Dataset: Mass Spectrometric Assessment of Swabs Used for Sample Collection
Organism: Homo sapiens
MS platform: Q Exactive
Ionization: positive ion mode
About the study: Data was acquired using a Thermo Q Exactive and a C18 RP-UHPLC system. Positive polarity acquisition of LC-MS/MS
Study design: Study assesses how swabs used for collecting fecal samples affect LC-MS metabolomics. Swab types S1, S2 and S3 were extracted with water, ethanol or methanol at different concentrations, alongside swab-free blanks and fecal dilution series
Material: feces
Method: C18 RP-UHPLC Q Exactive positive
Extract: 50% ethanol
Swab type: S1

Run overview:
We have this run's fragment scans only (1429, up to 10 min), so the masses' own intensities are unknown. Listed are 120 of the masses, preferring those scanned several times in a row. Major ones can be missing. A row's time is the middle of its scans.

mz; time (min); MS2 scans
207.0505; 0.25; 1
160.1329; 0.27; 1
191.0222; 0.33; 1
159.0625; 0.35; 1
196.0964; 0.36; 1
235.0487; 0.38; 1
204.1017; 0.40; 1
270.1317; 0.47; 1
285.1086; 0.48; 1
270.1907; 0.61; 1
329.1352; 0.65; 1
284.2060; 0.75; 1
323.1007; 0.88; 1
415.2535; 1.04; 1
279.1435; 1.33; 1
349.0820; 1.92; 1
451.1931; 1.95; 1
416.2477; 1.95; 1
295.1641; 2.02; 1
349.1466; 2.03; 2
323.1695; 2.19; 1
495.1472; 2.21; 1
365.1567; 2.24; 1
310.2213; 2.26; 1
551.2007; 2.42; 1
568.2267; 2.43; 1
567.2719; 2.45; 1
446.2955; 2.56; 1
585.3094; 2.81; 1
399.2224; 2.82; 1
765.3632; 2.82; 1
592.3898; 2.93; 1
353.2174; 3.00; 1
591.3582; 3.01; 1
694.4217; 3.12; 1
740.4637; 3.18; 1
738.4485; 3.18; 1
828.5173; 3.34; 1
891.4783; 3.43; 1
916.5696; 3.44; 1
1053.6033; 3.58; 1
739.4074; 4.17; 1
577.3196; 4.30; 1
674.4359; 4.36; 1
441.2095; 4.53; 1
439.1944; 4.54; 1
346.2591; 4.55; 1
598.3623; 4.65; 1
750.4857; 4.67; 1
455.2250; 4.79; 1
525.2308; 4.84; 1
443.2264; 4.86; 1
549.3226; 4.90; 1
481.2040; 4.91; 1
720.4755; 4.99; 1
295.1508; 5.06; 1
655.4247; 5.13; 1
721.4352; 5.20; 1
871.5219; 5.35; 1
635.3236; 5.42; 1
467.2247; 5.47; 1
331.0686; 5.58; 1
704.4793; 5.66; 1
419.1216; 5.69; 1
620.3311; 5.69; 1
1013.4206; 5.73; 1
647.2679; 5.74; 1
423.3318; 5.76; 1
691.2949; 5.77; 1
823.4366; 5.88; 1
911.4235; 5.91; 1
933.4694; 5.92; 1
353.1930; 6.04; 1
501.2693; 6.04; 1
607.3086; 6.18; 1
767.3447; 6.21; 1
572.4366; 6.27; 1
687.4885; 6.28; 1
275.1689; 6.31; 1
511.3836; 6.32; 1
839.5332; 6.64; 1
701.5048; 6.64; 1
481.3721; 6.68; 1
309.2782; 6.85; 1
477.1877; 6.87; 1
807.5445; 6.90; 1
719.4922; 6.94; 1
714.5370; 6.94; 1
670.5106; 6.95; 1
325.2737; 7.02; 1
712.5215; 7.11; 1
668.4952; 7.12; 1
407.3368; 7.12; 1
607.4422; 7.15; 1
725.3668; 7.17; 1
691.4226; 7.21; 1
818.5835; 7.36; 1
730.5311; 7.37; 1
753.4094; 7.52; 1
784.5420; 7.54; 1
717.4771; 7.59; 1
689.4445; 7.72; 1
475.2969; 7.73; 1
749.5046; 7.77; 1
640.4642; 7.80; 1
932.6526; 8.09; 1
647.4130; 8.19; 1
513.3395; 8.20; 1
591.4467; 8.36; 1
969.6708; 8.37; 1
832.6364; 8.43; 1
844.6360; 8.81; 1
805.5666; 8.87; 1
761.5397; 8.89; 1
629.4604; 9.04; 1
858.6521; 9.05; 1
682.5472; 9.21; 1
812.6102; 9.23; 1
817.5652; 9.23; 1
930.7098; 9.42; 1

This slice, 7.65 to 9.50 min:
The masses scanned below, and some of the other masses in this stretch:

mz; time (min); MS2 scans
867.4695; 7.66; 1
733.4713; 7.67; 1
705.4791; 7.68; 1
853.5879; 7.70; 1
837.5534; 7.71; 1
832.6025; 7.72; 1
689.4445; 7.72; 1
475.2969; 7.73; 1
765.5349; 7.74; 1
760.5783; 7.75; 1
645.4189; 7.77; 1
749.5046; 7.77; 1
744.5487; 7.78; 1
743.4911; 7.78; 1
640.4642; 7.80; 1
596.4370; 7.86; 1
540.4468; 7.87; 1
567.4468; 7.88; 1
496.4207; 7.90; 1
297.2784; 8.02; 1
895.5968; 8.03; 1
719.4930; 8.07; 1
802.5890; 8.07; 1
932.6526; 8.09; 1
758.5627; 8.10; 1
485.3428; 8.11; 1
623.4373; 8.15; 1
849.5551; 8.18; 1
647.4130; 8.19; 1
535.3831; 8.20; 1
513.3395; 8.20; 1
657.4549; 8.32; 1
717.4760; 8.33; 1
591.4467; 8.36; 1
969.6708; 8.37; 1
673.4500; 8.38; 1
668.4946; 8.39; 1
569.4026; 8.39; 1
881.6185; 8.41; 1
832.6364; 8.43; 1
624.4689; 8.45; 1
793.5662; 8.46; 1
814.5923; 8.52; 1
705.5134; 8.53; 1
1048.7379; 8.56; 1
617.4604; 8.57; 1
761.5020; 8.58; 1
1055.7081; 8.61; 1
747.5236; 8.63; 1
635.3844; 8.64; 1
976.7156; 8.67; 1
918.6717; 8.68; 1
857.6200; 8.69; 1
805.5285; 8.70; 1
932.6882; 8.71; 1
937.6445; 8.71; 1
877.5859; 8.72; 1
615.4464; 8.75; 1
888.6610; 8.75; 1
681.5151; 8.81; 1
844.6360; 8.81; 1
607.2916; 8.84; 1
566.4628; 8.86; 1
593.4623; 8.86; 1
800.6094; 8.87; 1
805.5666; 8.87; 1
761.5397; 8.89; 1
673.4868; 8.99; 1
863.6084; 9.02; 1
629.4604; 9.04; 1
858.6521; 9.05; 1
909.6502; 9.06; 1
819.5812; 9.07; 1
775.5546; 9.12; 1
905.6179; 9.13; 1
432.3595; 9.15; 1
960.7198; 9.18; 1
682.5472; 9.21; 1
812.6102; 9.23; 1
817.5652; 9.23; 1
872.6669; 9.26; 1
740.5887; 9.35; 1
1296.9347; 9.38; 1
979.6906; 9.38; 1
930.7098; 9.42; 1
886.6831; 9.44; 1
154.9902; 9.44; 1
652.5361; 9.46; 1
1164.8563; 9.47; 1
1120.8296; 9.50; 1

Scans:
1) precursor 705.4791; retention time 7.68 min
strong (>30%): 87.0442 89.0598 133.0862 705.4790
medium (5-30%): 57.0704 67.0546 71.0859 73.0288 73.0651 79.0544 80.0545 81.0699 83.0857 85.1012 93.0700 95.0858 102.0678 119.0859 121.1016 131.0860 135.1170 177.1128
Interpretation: Ranked ion formulas (unconfirmed): C37H69O12+, score 0.33. Fragments with one fitting formula: 135.1170 C10H15+, 131.0860 C10H11+, 121.1016 C9H13+, 119.0859 C9H11+, 95.0858 C7H11+, 93.0700 C7H9+, 89.0598 C4H9O2+, 87.0442 C4H7O2+, 85.1012 C6H13+, 83.0857 C6H11+, 81.0699 C6H9+, 79.0544 C6H7+, 73.0651 C4H9O+, 73.0288 C3H5O2+, 71.0859 C5H11+, 67.0546 C5H7+, 57.0704 C4H9+.

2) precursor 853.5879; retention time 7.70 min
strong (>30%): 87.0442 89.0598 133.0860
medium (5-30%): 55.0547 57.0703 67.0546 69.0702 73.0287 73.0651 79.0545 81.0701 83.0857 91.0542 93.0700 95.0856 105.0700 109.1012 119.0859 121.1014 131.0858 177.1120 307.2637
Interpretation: Tentative composition C42H86NaO15+. This ion alone may not settle the call. (p = 0.56).
Peaks:
  55.0547 C4H7+
  57.0703 C4H9+
  67.0546 C5H7+
  69.0702 C5H9+
  73.0287 C3H5O2+
  73.0651 C4H9O+
  79.0545 C6H7+
  81.0701 C6H9+
  83.0857 C6H11+
  87.0442 C4H7O2+
  89.0598 C4H9O2+
  91.0542 C7H7+
  93.0700 C7H9+
  95.0856 C7H11+
  105.0700 C8H9+
  109.1012 C8H13+
  119.0859 C9H11+
  121.1014 C9H13+
  131.0858 C10H11+
  307.2637 C20H35O2+

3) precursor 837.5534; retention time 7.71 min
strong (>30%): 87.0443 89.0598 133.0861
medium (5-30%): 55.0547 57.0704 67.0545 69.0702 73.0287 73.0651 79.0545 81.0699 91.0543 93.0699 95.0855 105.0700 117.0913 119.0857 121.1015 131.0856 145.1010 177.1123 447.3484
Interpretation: Fragments with one fitting formula: 145.1010 C11H13+, 131.0856 C10H11+, 121.1015 C9H13+, 119.0857 C9H11+, 117.0913 C6H13O2+, 105.0700 C8H9+, 95.0855 C7H11+, 93.0699 C7H9+, 91.0543 C7H7+, 89.0598 C4H9O2+, 87.0443 C4H7O2+, 81.0699 C6H9+, 79.0545 C6H7+, 73.0651 C4H9O+, 73.0287 C3H5O2+, 69.0702 C5H9+, 67.0545 C5H7+, 57.0704 C4H9+, 55.0547 C4H7+.

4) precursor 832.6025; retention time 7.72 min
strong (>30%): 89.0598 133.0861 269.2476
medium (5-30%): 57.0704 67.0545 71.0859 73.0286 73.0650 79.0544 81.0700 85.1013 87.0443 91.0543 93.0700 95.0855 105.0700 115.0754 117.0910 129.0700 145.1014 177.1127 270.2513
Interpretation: Fragments with one fitting formula: 145.1014 C11H13+, 129.0700 C10H9+, 117.0910 C6H13O2+, 115.0754 C6H11O2+, 105.0700 C8H9+, 95.0855 C7H11+, 93.0700 C7H9+, 91.0543 C7H7+, 89.0598 C4H9O2+, 87.0443 C4H7O2+, 85.1013 C6H13+, 81.0700 C6H9+, 79.0544 C6H7+, 73.0650 C4H9O+, 73.0286 C3H5O2+, 71.0859 C5H11+, 67.0545 C5H7+, 57.0704 C4H9+.

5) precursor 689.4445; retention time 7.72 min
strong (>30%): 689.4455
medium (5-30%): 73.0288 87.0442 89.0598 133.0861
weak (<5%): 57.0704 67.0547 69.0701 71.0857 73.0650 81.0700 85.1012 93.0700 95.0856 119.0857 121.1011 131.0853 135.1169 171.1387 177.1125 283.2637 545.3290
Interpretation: Tentative composition C34H66NaO12+. A better scan would help confirm this. (p = 0.78).
Peaks:
  57.0704 C4H9+
  67.0547 C5H7+
  69.0701 C5H9+
  71.0857 C5H11+
  73.0288 C3H5O2+
  73.0650 C4H9O+
  81.0700 C6H9+
  85.1012 C6H13+
  87.0442 C4H7O2+
  89.0598 C4H9O2+
  93.0700 C7H9+
  95.0856 C7H11+
  119.0857 C9H11+
  121.1011 C9H13+
  131.0853 C10H11+
  135.1169 C10H15+
  171.1387 C10H19O2+
  283.2637 C18H35O2+
  545.3290 C26H50NaO10+
  689.4455 C34H66NaO12+ (precursor)

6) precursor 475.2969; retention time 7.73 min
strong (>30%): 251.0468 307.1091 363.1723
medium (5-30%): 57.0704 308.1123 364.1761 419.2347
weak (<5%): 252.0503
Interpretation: Ion C28H44O4P+, likely [M+H]+ of C28H43O4P; structure open. (p = 0.90).
Peaks:
  57.0704 C4H9+
  251.0468 C12H12O4P+
  307.1091 C16H20O4P+
  363.1723 C20H28O4P+
  419.2347 C24H36O4P+ loss of C4H8

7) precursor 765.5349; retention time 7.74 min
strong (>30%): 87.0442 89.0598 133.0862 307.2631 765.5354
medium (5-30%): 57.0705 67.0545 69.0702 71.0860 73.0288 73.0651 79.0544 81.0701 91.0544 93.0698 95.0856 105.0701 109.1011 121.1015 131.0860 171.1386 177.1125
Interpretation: [M+Na]+ of C38H78O13; a weak lead is CCCCCCCCCCCCCCOCCOCCOCCOCCOCCOCCOCCOCCOCCOCCOCCOCCO or something close to it. This ion alone may not settle the call. (p = 0.60).
Peaks:
  57.0705 C4H9+
  67.0545 C5H7+
  69.0702 C5H9+
  71.0860 C5H11+
  73.0288 C3H5O2+
  73.0651 C4H9O+
  79.0544 C6H7+
  81.0701 C6H9+
  87.0442 C4H7O2+
  89.0598 C4H9O2+
  91.0544 C7H7+
  93.0698 C7H9+
  95.0856 C7H11+
  105.0701 C8H9+
  109.1011 C8H13+
  121.1015 C9H13+
  131.0860 C10H11+
  171.1386 C10H19O2+
  307.2631 C20H35O2+
  765.5354 C38H78NaO13+ (precursor)

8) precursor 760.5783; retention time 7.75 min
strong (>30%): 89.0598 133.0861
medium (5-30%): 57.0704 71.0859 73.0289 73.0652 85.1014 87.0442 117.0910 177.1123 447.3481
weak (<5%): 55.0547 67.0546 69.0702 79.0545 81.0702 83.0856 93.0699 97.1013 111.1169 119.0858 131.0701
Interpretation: Elutes with scan 7, and together they fit one molecule, C38H78O13, as [M+Na]+ there and [M+NH4]+ here. [M+NH4]+ of C38H78O13; a weak lead is CCCCCCCCCCCCCCOCCOCCOCCOCCOCCOCCOCCOCCOCCOCCOCCOCCO or something close to it. (p = 0.52). Class: Organooxygen compounds.
Peaks:
  57.0704 C4H9+
  71.0859 C5H11+
  73.0289 C3H5O2+
  73.0652 C4H9O+
  85.1014 C6H13+
  87.0442 C4H7O2+
  89.0598 C4H9O2+
  117.0910 C6H13O2+

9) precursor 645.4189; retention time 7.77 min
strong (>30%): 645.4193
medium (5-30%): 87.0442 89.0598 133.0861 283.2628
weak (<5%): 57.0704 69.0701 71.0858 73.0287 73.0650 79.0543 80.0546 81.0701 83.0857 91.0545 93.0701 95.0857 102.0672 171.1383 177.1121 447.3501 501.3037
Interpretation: [M+Na]+ of C32H62O11; a weak lead is CCCCCCCC(=O)OCCOCCOCCOCCOCCOCCOCCOCCOC(=O)CCCCCCC or something close to it. This ion alone may not settle the call. (p = 0.52).
Peaks:
  57.0704 C4H9+
  69.0701 C5H9+
  71.0858 C5H11+
  73.0287 C3H5O2+
  73.0650 C4H9O+
  79.0543 C6H7+
  81.0701 C6H9+
  83.0857 C6H11+
  87.0442 C4H7O2+
  89.0598 C4H9O2+
  91.0545 C7H7+
  93.0701 C7H9+
  95.0857 C7H11+
  171.1383 C10H19O2+
  283.2628 C18H35O2+
  501.3037 C24H46NaO9+
  645.4193 C32H62NaO11+ (precursor)

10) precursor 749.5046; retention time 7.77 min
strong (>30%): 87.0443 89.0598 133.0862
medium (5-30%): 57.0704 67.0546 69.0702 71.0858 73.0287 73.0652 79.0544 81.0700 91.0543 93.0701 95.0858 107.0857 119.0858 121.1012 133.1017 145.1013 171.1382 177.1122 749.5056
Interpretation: Ranked ion formulas (unconfirmed): C39H73O13+, score 0.60. Top candidate: [M+H]+ of C39H72O13. Assuming C39H73O13+: assigned product ions: 171.1382 C10H19O2+, 145.1013 C11H13+, 121.1012 C9H13+, 119.0858 C9H11+, 107.0857 C8H11+, 95.0858 C7H11+, 93.0701 C7H9+, 91.0543 C7H7+, 89.0598 C4H9O2+, 87.0443 C4H7O2+, 81.0700 C6H9+, 79.0544 C6H7+, 73.0652 C4H9O+, 73.0287 C3H5O2+, 71.0858 C5H11+, 69.0702 C5H9+, 67.0546 C5H7+, 57.0704 C4H9+.

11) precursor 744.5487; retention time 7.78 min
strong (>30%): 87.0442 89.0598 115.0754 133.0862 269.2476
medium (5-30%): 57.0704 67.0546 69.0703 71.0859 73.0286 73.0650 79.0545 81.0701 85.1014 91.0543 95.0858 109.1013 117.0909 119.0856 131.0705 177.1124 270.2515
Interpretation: Ion C37H78NO13+, likely [M+NH4]+ of C37H74O13; structure open. A better scan would help confirm this. (p = 0.74).
Chance of each structure for C37H74O13 [M+NH4]+:
  14% CCCCCCCCCCCCCCC(=O)OCCOCCOCCOCCOCCOCCOCCOCCOCCOCCOCCO (in silico)
  86% not listed
Peaks:
  57.0704 C4H9+
  67.0546 C5H7+
  69.0703 C5H9+
  71.0859 C5H11+
  73.0286 C3H5O2+
  73.0650 C4H9O+
  79.0545 C6H7+
  81.0701 C6H9+
  85.1014 C6H13+
  87.0442 C4H7O2+
  89.0598 C4H9O2+
  91.0543 C7H7+
  95.0858 C7H11+
  109.1013 C8H13+
  115.0754 C6H11O2+
  117.0909 C6H13O2+
  119.0856 C9H11+
  131.0705 C6H11O3+
  269.2476 C17H33O2+

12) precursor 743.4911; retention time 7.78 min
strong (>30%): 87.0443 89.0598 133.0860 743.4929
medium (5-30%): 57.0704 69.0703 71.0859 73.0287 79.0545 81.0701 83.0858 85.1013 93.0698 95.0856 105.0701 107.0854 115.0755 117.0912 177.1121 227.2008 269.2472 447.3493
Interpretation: [M+Na]+ of C38H72O12; a weak lead is CCCCCC=CCC=CCCCCCCCC(=O)OCCOCCOCCOCCOCCOCCOCCOCCOCCOCCO or something close to it. This ion alone may not settle the call. (p = 0.52).
Peaks:
  57.0704 C4H9+
  69.0703 C5H9+
  71.0859 C5H11+
  73.0287 C3H5O2+
  79.0545 C6H7+
  81.0701 C6H9+
  83.0858 C6H11+
  85.1013 C6H13+
  87.0443 C4H7O2+
  89.0598 C4H9O2+
  93.0698 C7H9+
  95.0856 C7H11+
  105.0701 C8H9+
  107.0854 C8H11+
  115.0755 C6H11O2+
  117.0912 C6H13O2+
  227.2008 C14H27O2+
  269.2472 C17H33O2+
  743.4929 C38H72NaO12+ (precursor)

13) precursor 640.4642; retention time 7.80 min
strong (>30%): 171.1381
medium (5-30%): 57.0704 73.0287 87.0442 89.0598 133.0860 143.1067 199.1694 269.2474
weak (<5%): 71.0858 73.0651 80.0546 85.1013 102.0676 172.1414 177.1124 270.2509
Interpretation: Appears at about the same time as scan 9, and together they fit one molecule, C32H62O11, as [M+Na]+ there and [M+NH4]+ here. [M+NH4]+ of C32H62O11; a weak lead is CCCCCCCC(=O)OCCOCCOCCOCCOCCOCCOCCOCCOC(=O)CCCCCCC or something close to it. (p = 0.52). Class: Fatty Acyls.
Chance of each structure for C32H62O11 [M+NH4]+:
  35% CCCCCCCC(=O)OCCOCCOCCOCCOCCOCCOCCOCCOC(=O)CCCCCCC
  32% CCCCCCCCCC(=O)OCCOCCOCCOCCOCCOCCOCCOCCOC(=O)CCCCC
  33% not listed
Peaks:
  57.0704 C4H9+
  73.0287 C3H5O2+
  87.0442 C4H7O2+
  89.0598 C4H9O2+
  143.1067 C8H15O2+
  171.1381 C10H19O2+
  199.1694 C12H23O2+
  269.2474 C17H33O2+

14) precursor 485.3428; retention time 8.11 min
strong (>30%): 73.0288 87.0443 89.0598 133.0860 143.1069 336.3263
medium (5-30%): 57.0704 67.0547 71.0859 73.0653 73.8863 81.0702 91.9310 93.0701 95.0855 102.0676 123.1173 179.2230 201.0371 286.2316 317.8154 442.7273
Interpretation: Fragments with one fitting formula: 143.1069 C8H15O2+, 123.1173 C9H15+, 95.0855 C7H11+, 93.0701 C7H9+, 89.0598 C4H9O2+, 87.0443 C4H7O2+, 81.0702 C6H9+, 73.0653 C4H9O+, 73.0288 C3H5O2+, 71.0859 C5H11+, 67.0547 C5H7+, 57.0704 C4H9+.

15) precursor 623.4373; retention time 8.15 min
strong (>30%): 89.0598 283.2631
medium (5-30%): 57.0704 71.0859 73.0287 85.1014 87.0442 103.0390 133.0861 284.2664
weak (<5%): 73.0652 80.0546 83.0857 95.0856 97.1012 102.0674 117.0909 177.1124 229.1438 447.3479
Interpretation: [M+H]+ of C32H62O11; a weak lead is CCCCCCCCCCCCCCCC(=O)OCCOCCOCCOCCOCCOCCOCCOCC(=O)O or something close to it. (p = 0.51).
Chance of each structure for C32H62O11 [M+H]+:
  41% CCCCCCCCCCCCCCCC(=O)OCCOCCOCCOCCOCCOCCOCCOCC(=O)O
  59% not listed
Peaks:
  57.0704 C4H9+
  71.0859 C5H11+
  73.0287 C3H5O2+
  85.1014 C6H13+
  87.0442 C4H7O2+
  89.0598 C4H9O2+
  103.0390 C4H7O3+
  229.1438 C12H21O4+
  283.2631 C18H35O2+

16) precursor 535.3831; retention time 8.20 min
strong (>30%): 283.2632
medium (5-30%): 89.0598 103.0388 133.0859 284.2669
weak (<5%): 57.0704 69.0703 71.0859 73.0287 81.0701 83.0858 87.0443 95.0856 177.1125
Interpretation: [M+H]+ of C28H54O9; a weak lead is CCCCCCCCCCCCCCCC(=O)OCCOCCOCCOCCOCCOCC(=O)O or something close to it. (p = 0.60).
Peaks:
  57.0704 C4H9+
  89.0598 C4H9O2+
  103.0388 C4H7O3+
  283.2632 C18H35O2+

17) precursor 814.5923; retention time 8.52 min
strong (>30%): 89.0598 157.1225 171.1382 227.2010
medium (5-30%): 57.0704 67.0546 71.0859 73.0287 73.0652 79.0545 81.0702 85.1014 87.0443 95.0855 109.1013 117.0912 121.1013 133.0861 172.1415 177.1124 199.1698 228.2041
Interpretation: Fragments with one fitting formula: 171.1382 C10H19O2+, 157.1225 C9H17O2+, 121.1013 C9H13+, 117.0912 C6H13O2+, 109.1013 C8H13+, 95.0855 C7H11+, 89.0598 C4H9O2+, 87.0443 C4H7O2+, 85.1014 C6H13+, 81.0702 C6H9+, 79.0545 C6H7+, 73.0652 C4H9O+, 73.0287 C3H5O2+, 71.0859 C5H11+, 67.0546 C5H7+, 57.0704 C4H9+.

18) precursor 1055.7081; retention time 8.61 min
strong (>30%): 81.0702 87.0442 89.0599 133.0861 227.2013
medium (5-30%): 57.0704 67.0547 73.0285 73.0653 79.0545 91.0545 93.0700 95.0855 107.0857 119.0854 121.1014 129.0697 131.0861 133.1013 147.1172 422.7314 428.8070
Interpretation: Fragments with one fitting formula: 147.1172 C11H15+, 131.0861 C10H11+, 129.0697 C10H9+, 121.1014 C9H13+, 119.0854 C9H11+, 107.0857 C8H11+, 95.0855 C7H11+, 93.0700 C7H9+, 91.0545 C7H7+, 89.0599 C4H9O2+, 87.0442 C4H7O2+, 81.0702 C6H9+, 79.0545 C6H7+, 73.0653 C4H9O+, 73.0285 C3H5O2+, 67.0547 C5H7+, 57.0704 C4H9+.

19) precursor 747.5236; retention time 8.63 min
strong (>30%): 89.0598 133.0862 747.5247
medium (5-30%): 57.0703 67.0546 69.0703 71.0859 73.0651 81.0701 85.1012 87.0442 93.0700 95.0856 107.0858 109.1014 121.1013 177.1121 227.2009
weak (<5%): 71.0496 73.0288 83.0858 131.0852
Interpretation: Tentative composition C38H76NaO12+. This ion alone may not settle the call. (p = 0.55).
Peaks:
  57.0703 C4H9+
  67.0546 C5H7+
  69.0703 C5H9+
  71.0496 C4H7O+
  71.0859 C5H11+
  73.0288 C3H5O2+
  73.0651 C4H9O+
  81.0701 C6H9+
  83.0858 C6H11+
  85.1012 C6H13+
  87.0442 C4H7O2+
  89.0598 C4H9O2+
  93.0700 C7H9+
  95.0856 C7H11+
  107.0858 C8H11+
  109.1014 C8H13+
  121.1013 C9H13+
  131.0852 C10H11+
  227.2009 C14H27O2+
  747.5247 C38H76NaO12+ (precursor)

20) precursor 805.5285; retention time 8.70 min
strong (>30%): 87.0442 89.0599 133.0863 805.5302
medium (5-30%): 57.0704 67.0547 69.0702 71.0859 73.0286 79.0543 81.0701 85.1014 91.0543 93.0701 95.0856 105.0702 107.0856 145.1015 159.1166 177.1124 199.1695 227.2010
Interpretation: [M+Na]+ of C40H78O14; a weak lead is CCCCCCCCCCCCCCCCCC(=O)OCCOCCOCCOCCOCCOCCOCCOCCOCCOCCOCC(=O)O or something close to it. (p = 0.69). Class: Carboxylic acids and derivatives. This ion alone may not settle the call.
Peaks:
  57.0704 C4H9+
  67.0547 C5H7+
  69.0702 C5H9+
  71.0859 C5H11+
  73.0286 C3H5O2+
  79.0543 C6H7+
  81.0701 C6H9+
  85.1014 C6H13+
  87.0442 C4H7O2+
  89.0599 C4H9O2+
  91.0543 C7H7+
  93.0701 C7H9+
  95.0856 C7H11+
  105.0702 C8H9+
  107.0856 C8H11+
  145.1015 C11H13+
  159.1166 C12H15+
  199.1695 C12H23O2+
  227.2010 C14H27O2+
  805.5302 C40H78NaO14+ (precursor)

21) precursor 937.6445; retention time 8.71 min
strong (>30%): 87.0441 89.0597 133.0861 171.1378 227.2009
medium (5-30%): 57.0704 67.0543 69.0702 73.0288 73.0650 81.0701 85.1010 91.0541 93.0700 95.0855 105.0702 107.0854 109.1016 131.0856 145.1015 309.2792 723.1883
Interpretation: Fragments with one fitting formula: 145.1015 C11H13+, 131.0856 C10H11+, 109.1016 C8H13+, 107.0854 C8H11+, 105.0702 C8H9+, 95.0855 C7H11+, 93.0700 C7H9+, 91.0541 C7H7+, 89.0597 C4H9O2+, 87.0441 C4H7O2+, 85.1010 C6H13+, 81.0701 C6H9+, 73.0650 C4H9O+, 73.0288 C3H5O2+, 69.0702 C5H9+, 67.0543 C5H7+, 57.0704 C4H9+.

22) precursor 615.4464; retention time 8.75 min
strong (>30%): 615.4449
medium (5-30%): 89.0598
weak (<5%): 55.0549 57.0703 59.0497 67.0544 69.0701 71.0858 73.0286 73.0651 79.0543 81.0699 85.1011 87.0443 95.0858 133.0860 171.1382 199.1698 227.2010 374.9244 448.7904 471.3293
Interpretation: Ranked ion formulas (unconfirmed): C34H63O9+, score 0.66. Top candidate: [M+H]+ of C34H62O9. Assuming C34H63O9+: assigned ions: 227.2010 C14H27O2+, 199.1698 C12H23O2+, 171.1382 C10H19O2+, 95.0858 C7H11+, 87.0443 C4H7O2+, 85.1011 C6H13+, 81.0699 C6H9+, 79.0543 C6H7+, 73.0651 C4H9O+, 73.0286 C3H5O2+, 71.0858 C5H11+, 69.0701 C5H9+, 67.0544 C5H7+, 59.0497 C3H7O+, 57.0703 C4H9+, 55.0549 C4H7+.

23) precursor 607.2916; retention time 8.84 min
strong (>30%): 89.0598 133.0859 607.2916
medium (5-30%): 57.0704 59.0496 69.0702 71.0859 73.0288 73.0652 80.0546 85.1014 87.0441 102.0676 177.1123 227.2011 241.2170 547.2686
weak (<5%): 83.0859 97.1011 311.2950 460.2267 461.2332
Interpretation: Ranked ion formulas (unconfirmed): C23H47N2O16+, score 0.14; C35H43O9+, score 0.09. Fragments with one fitting formula: 89.0598 C4H9O2+, 87.0441 C4H7O2+, 85.1014 C6H13+, 73.0652 C4H9O+, 73.0288 C3H5O2+, 71.0859 C5H11+, 69.0702 C5H9+, 59.0496 C3H7O+, 57.0704 C4H9+.

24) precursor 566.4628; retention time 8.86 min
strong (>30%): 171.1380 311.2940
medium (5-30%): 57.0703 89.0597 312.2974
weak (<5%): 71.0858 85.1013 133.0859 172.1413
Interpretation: [M+NH4]+ of C30H60O8; a weak lead is CCCCCCCCCCCCCCCCCC(=O)OCCOCCOCCOCCOCCOCCO or something close to it. (p = 0.51). Class: Fatty Acyls.
Peaks:
  57.0703 C4H9+
  71.0858 C5H11+
  171.1380 C10H19O2+
  311.2940 C20H39O2+

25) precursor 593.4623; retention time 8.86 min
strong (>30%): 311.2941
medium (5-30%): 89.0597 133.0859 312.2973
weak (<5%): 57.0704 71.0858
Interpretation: [M+H]+ of C32H64O9; a weak lead is CCCCCCCCCCCCCCCCCC(=O)OCCOCCOCCOCCOCCOCCOCCO or something close to it. (p = 0.67).
Peaks:
  311.2941 C20H39O2+

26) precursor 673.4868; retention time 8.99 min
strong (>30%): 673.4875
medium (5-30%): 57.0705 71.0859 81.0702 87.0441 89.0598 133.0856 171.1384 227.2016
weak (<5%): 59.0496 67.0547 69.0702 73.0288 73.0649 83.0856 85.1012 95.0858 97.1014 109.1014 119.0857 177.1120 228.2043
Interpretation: Ranked ion formulas (unconfirmed): C37H69O10+, score 0.72. Top candidate: [M+H]+ of C37H68O10. Assuming C37H69O10+: assigned product ions: 227.2016 C14H27O2+, 171.1384 C10H19O2+, 119.0857 C9H11+, 109.1014 C8H13+, 97.1014 C7H13+, 95.0858 C7H11+, 87.0441 C4H7O2+, 85.1012 C6H13+, 83.0856 C6H11+, 81.0702 C6H9+, 73.0649 C4H9O+, 73.0288 C3H5O2+, 71.0859 C5H11+, 69.0702 C5H9+, 67.0547 C5H7+, 59.0496 C3H7O+, 57.0705 C4H9+.

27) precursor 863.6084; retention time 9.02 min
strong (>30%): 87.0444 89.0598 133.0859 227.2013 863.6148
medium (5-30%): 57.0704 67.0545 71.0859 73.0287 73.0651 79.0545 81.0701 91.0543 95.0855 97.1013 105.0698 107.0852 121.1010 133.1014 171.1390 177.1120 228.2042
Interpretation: Fragments with one fitting formula: 121.1010 C9H13+, 107.0852 C8H11+, 105.0698 C8H9+, 97.1013 C7H13+, 95.0855 C7H11+, 91.0543 C7H7+, 89.0598 C4H9O2+, 87.0444 C4H7O2+, 81.0701 C6H9+, 79.0545 C6H7+, 73.0651 C4H9O+, 73.0287 C3H5O2+, 71.0859 C5H11+, 67.0545 C5H7+, 57.0704 C4H9+.

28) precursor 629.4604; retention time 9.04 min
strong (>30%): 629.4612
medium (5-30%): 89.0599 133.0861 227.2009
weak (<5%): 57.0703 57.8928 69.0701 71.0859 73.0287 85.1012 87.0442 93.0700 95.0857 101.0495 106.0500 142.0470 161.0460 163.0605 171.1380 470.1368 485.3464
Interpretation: Ranked ion formulas (unconfirmed): C35H65O9+, score 0.20. Fragments with one fitting formula: 171.1380 C10H19O2+, 163.0605 C6H11O5+, 106.0500 C3H8NO3+, 95.0857 C7H11+, 93.0700 C7H9+, 89.0599 C4H9O2+, 87.0442 C4H7O2+, 85.1012 C6H13+, 73.0287 C3H5O2+, 71.0859 C5H11+, 69.0701 C5H9+, 57.0703 C4H9+.

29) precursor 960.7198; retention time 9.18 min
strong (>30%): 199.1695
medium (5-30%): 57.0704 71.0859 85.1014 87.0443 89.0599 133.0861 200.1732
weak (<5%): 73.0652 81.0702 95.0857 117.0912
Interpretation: Fragments with one fitting formula: 89.0599 C4H9O2+, 87.0443 C4H7O2+, 85.1014 C6H13+, 71.0859 C5H11+, 57.0704 C4H9+.

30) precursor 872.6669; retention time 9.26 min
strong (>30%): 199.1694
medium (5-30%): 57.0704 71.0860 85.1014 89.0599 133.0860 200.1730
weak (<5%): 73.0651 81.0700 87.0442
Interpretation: Fragments with one fitting formula: 89.0599 C4H9O2+, 85.1014 C6H13+, 71.0860 C5H11+, 57.0704 C4H9+.

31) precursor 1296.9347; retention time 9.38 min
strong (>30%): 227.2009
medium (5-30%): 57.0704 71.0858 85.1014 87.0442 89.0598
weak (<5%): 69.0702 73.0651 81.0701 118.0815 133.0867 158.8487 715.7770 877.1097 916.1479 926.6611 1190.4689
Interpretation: Fragments with one fitting formula: 89.0598 C4H9O2+, 87.0442 C4H7O2+, 85.1014 C6H13+, 71.0858 C5H11+, 57.0704 C4H9+.

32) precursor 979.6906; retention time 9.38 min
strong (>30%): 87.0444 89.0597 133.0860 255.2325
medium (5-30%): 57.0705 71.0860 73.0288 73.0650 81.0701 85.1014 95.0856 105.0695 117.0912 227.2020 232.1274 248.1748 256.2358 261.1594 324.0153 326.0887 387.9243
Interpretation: Fragments with one fitting formula: 117.0912 C6H13O2+, 105.0695 C8H9+, 95.0856 C7H11+, 89.0597 C4H9O2+, 87.0444 C4H7O2+, 85.1014 C6H13+, 81.0701 C6H9+, 73.0650 C4H9O+, 73.0288 C3H5O2+, 71.0860 C5H11+, 57.0705 C4H9+.

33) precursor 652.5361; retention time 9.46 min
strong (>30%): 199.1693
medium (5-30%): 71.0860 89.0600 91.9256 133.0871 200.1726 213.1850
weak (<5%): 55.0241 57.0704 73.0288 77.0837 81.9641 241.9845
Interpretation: Ranked ion formulas (unconfirmed): C35H74NO9+, score 0.51. Assuming C35H74NO9+: fragments: 213.1850 C13H25O2+, 199.1693 C12H23O2+, 73.0288 C3H5O2+, 71.0860 C5H11+, 57.0704 C4H9+.

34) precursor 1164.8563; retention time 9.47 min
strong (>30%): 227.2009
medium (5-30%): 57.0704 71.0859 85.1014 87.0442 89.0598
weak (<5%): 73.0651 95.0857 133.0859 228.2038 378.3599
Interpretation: Fragments with one fitting formula: 89.0598 C4H9O2+, 87.0442 C4H7O2+, 85.1014 C6H13+, 71.0859 C5H11+, 57.0704 C4H9+.

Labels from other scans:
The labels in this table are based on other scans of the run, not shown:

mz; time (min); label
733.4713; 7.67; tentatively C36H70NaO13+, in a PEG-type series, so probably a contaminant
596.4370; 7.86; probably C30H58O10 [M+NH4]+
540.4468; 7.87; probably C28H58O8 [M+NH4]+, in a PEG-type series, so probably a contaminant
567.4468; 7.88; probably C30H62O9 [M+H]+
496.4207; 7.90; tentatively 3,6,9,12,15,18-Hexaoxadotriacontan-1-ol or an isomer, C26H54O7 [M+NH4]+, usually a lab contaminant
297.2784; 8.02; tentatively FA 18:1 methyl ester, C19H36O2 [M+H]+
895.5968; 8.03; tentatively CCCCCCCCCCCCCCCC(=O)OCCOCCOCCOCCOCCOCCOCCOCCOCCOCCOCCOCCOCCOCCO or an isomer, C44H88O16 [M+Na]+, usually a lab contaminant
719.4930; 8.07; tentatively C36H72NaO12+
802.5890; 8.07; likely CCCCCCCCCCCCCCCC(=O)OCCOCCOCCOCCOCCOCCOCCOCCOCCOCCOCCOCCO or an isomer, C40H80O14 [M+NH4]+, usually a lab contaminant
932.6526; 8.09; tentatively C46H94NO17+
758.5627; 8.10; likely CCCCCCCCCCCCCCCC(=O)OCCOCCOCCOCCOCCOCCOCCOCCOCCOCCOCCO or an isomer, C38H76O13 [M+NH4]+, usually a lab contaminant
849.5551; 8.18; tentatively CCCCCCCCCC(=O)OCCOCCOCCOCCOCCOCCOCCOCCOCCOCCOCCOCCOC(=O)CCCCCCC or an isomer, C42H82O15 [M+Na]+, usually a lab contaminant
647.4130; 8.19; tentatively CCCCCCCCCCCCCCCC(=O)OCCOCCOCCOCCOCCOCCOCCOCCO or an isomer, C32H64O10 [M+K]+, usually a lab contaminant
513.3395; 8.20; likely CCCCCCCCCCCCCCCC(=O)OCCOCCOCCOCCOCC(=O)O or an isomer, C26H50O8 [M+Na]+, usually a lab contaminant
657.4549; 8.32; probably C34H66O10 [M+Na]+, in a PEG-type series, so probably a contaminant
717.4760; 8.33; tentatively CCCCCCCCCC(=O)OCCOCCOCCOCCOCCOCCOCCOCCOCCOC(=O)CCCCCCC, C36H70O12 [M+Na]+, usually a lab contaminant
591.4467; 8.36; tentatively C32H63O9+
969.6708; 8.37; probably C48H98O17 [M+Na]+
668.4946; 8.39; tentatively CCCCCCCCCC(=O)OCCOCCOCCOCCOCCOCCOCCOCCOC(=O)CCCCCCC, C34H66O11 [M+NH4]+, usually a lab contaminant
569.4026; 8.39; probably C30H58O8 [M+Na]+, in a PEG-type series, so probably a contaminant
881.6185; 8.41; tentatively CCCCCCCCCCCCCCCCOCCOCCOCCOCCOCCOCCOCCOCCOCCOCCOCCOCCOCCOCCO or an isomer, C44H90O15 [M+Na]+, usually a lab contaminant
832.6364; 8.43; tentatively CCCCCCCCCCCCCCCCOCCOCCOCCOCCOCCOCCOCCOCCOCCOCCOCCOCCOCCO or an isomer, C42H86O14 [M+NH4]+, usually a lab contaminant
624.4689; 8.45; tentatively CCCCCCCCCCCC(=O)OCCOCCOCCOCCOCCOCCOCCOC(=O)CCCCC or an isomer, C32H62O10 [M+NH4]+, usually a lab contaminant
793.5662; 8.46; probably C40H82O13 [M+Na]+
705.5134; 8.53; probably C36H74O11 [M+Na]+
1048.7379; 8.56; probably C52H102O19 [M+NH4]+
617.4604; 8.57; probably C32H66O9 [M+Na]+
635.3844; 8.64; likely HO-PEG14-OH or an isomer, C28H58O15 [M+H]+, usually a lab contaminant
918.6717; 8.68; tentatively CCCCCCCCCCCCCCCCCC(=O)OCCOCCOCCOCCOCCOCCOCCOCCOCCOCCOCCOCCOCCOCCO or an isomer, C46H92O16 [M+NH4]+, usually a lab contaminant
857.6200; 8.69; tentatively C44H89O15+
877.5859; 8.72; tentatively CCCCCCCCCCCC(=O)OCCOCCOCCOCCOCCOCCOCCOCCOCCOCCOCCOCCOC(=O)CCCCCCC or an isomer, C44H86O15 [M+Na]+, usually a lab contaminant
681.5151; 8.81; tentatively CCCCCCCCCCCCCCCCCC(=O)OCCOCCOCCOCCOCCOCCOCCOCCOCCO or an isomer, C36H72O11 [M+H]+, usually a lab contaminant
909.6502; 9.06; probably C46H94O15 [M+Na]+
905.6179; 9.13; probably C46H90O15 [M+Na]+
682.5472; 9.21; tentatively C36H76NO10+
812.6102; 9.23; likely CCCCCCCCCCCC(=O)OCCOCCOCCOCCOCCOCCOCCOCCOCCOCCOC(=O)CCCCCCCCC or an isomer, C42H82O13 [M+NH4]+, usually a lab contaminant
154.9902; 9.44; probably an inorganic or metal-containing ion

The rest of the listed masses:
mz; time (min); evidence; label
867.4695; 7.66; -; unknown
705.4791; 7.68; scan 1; unknown
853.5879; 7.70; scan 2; tentatively C42H86NaO15+
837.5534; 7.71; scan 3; unknown
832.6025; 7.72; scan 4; unknown
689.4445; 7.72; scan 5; tentatively C34H66NaO12+, in a PEG-type series, so probably a contaminant
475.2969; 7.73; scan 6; probably C28H43O4P [M+H]+
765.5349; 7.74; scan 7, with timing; probably [M+Na]+ of the molecule that gives 760.5783 (C38H78O13), usually a lab contaminant
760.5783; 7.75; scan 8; tentatively CCCCCCCCCCCCCCOCCOCCOCCOCCOCCOCCOCCOCCOCCOCCOCCOCCO or an isomer, C38H78O13 [M+NH4]+, usually a lab contaminant
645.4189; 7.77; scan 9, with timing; probably [M+Na]+ of the molecule that gives 640.4642 (C32H62O11), usually a lab contaminant
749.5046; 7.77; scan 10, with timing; probably [M+Na]+ of the molecule that gives 744.5487 (C37H74O13)
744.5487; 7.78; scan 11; probably C37H74O13 [M+NH4]+
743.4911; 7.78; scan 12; tentatively CCCCCC=CCC=CCCCCCCCC(=O)OCCOCCOCCOCCOCCOCCOCCOCCOCCOCCO or an isomer, C38H72O12 [M+Na]+, usually a lab contaminant
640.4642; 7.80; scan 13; tentatively CCCCCCCC(=O)OCCOCCOCCOCCOCCOCCOCCOCCOC(=O)CCCCCCC or an isomer, C32H62O11 [M+NH4]+, usually a lab contaminant
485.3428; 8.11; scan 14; unknown
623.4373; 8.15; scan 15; tentatively CCCCCCCCCCCCCCCC(=O)OCCOCCOCCOCCOCCOCCOCCOCC(=O)O or an isomer, C32H62O11 [M+H]+, usually a lab contaminant
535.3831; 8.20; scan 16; tentatively CCCCCCCCCCCCCCCC(=O)OCCOCCOCCOCCOCCOCC(=O)O or an isomer, C28H54O9 [M+H]+, usually a lab contaminant
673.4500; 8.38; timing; probably [M+Na]+ of the molecule that gives 668.4946 (C34H66O11), usually a lab contaminant
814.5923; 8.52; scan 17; unknown
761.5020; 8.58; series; likely an ethoxylated polymer, one of a series 44.026 Da apart in neutral mass
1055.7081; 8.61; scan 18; unknown
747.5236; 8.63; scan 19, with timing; tentatively C38H76NaO12+, though it may just be [M+H-2H2O]+ of the molecule that gives 805.5285 (C40H78O14), usually a lab contaminant
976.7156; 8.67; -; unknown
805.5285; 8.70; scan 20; tentatively CCCCCCCCCCCCCCCCCC(=O)OCCOCCOCCOCCOCCOCCOCCOCCOCCOCCOCC(=O)O or an isomer, C40H78O14 [M+Na]+, usually a lab contaminant
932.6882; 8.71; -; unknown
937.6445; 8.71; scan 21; unknown
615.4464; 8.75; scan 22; unknown
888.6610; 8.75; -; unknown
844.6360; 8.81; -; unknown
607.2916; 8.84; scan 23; unknown
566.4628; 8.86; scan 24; tentatively CCCCCCCCCCCCCCCCCC(=O)OCCOCCOCCOCCOCCOCCO or an isomer, C30H60O8 [M+NH4]+, usually a lab contaminant
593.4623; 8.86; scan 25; tentatively CCCCCCCCCCCCCCCCCC(=O)OCCOCCOCCOCCOCCOCCOCCO or an isomer, C32H64O9 [M+H]+, usually a lab contaminant
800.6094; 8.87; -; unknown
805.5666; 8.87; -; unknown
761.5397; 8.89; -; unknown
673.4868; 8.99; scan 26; unknown
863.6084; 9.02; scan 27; unknown
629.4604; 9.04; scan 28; unknown
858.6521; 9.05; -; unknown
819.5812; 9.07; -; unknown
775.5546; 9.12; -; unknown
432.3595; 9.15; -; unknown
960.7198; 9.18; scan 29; unknown
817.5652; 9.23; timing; probably [M+Na]+ of the molecule that gives 812.6102 (C42H82O13), usually a lab contaminant
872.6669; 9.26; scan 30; unknown
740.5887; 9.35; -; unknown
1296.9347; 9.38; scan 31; unknown
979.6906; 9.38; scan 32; unknown
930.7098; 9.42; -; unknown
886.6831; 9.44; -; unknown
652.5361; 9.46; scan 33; unknown
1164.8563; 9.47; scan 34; unknown
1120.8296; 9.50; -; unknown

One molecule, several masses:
- At 7.75 min, 2 masses probably come from one molecule, tentatively CCCCCCCCCCCCCCOCCOCCOCCOCCOCCOCCOCCOCCOCCOCCOCCOCCO or an isomer (C38H78O13), usually a lab contaminant: 760.5783 [M+NH4]+ and 765.5349 [M+Na]+.
- At 7.78 min, 2 masses probably come from one molecule, C37H74O13: 744.5487 [M+NH4]+ and 749.5046 [M+Na]+.
- At 7.80 min, 2 masses probably come from one molecule, tentatively CCCCCCCC(=O)OCCOCCOCCOCCOCCOCCOCCOCCOC(=O)CCCCCCC or an isomer (C32H62O11), usually a lab contaminant: 640.4642 [M+NH4]+ and 645.4189 [M+Na]+.
- At 8.39 min, 2 masses probably come from one molecule, tentatively CCCCCCCCCC(=O)OCCOCCOCCOCCOCCOCCOCCOCCOC(=O)CCCCCCC (C34H66O11), usually a lab contaminant: 668.4946 [M+NH4]+ and 673.4500 [M+Na]+.
- At 9.23 min, 2 masses probably come from one molecule, likely CCCCCCCCCCCC(=O)OCCOCCOCCOCCOCCOCCOCCOCCOCCOCCOC(=O)CCCCCCCCC or an isomer (C42H82O13), usually a lab contaminant: 812.6102 [M+NH4]+ and 817.5652 [M+Na]+.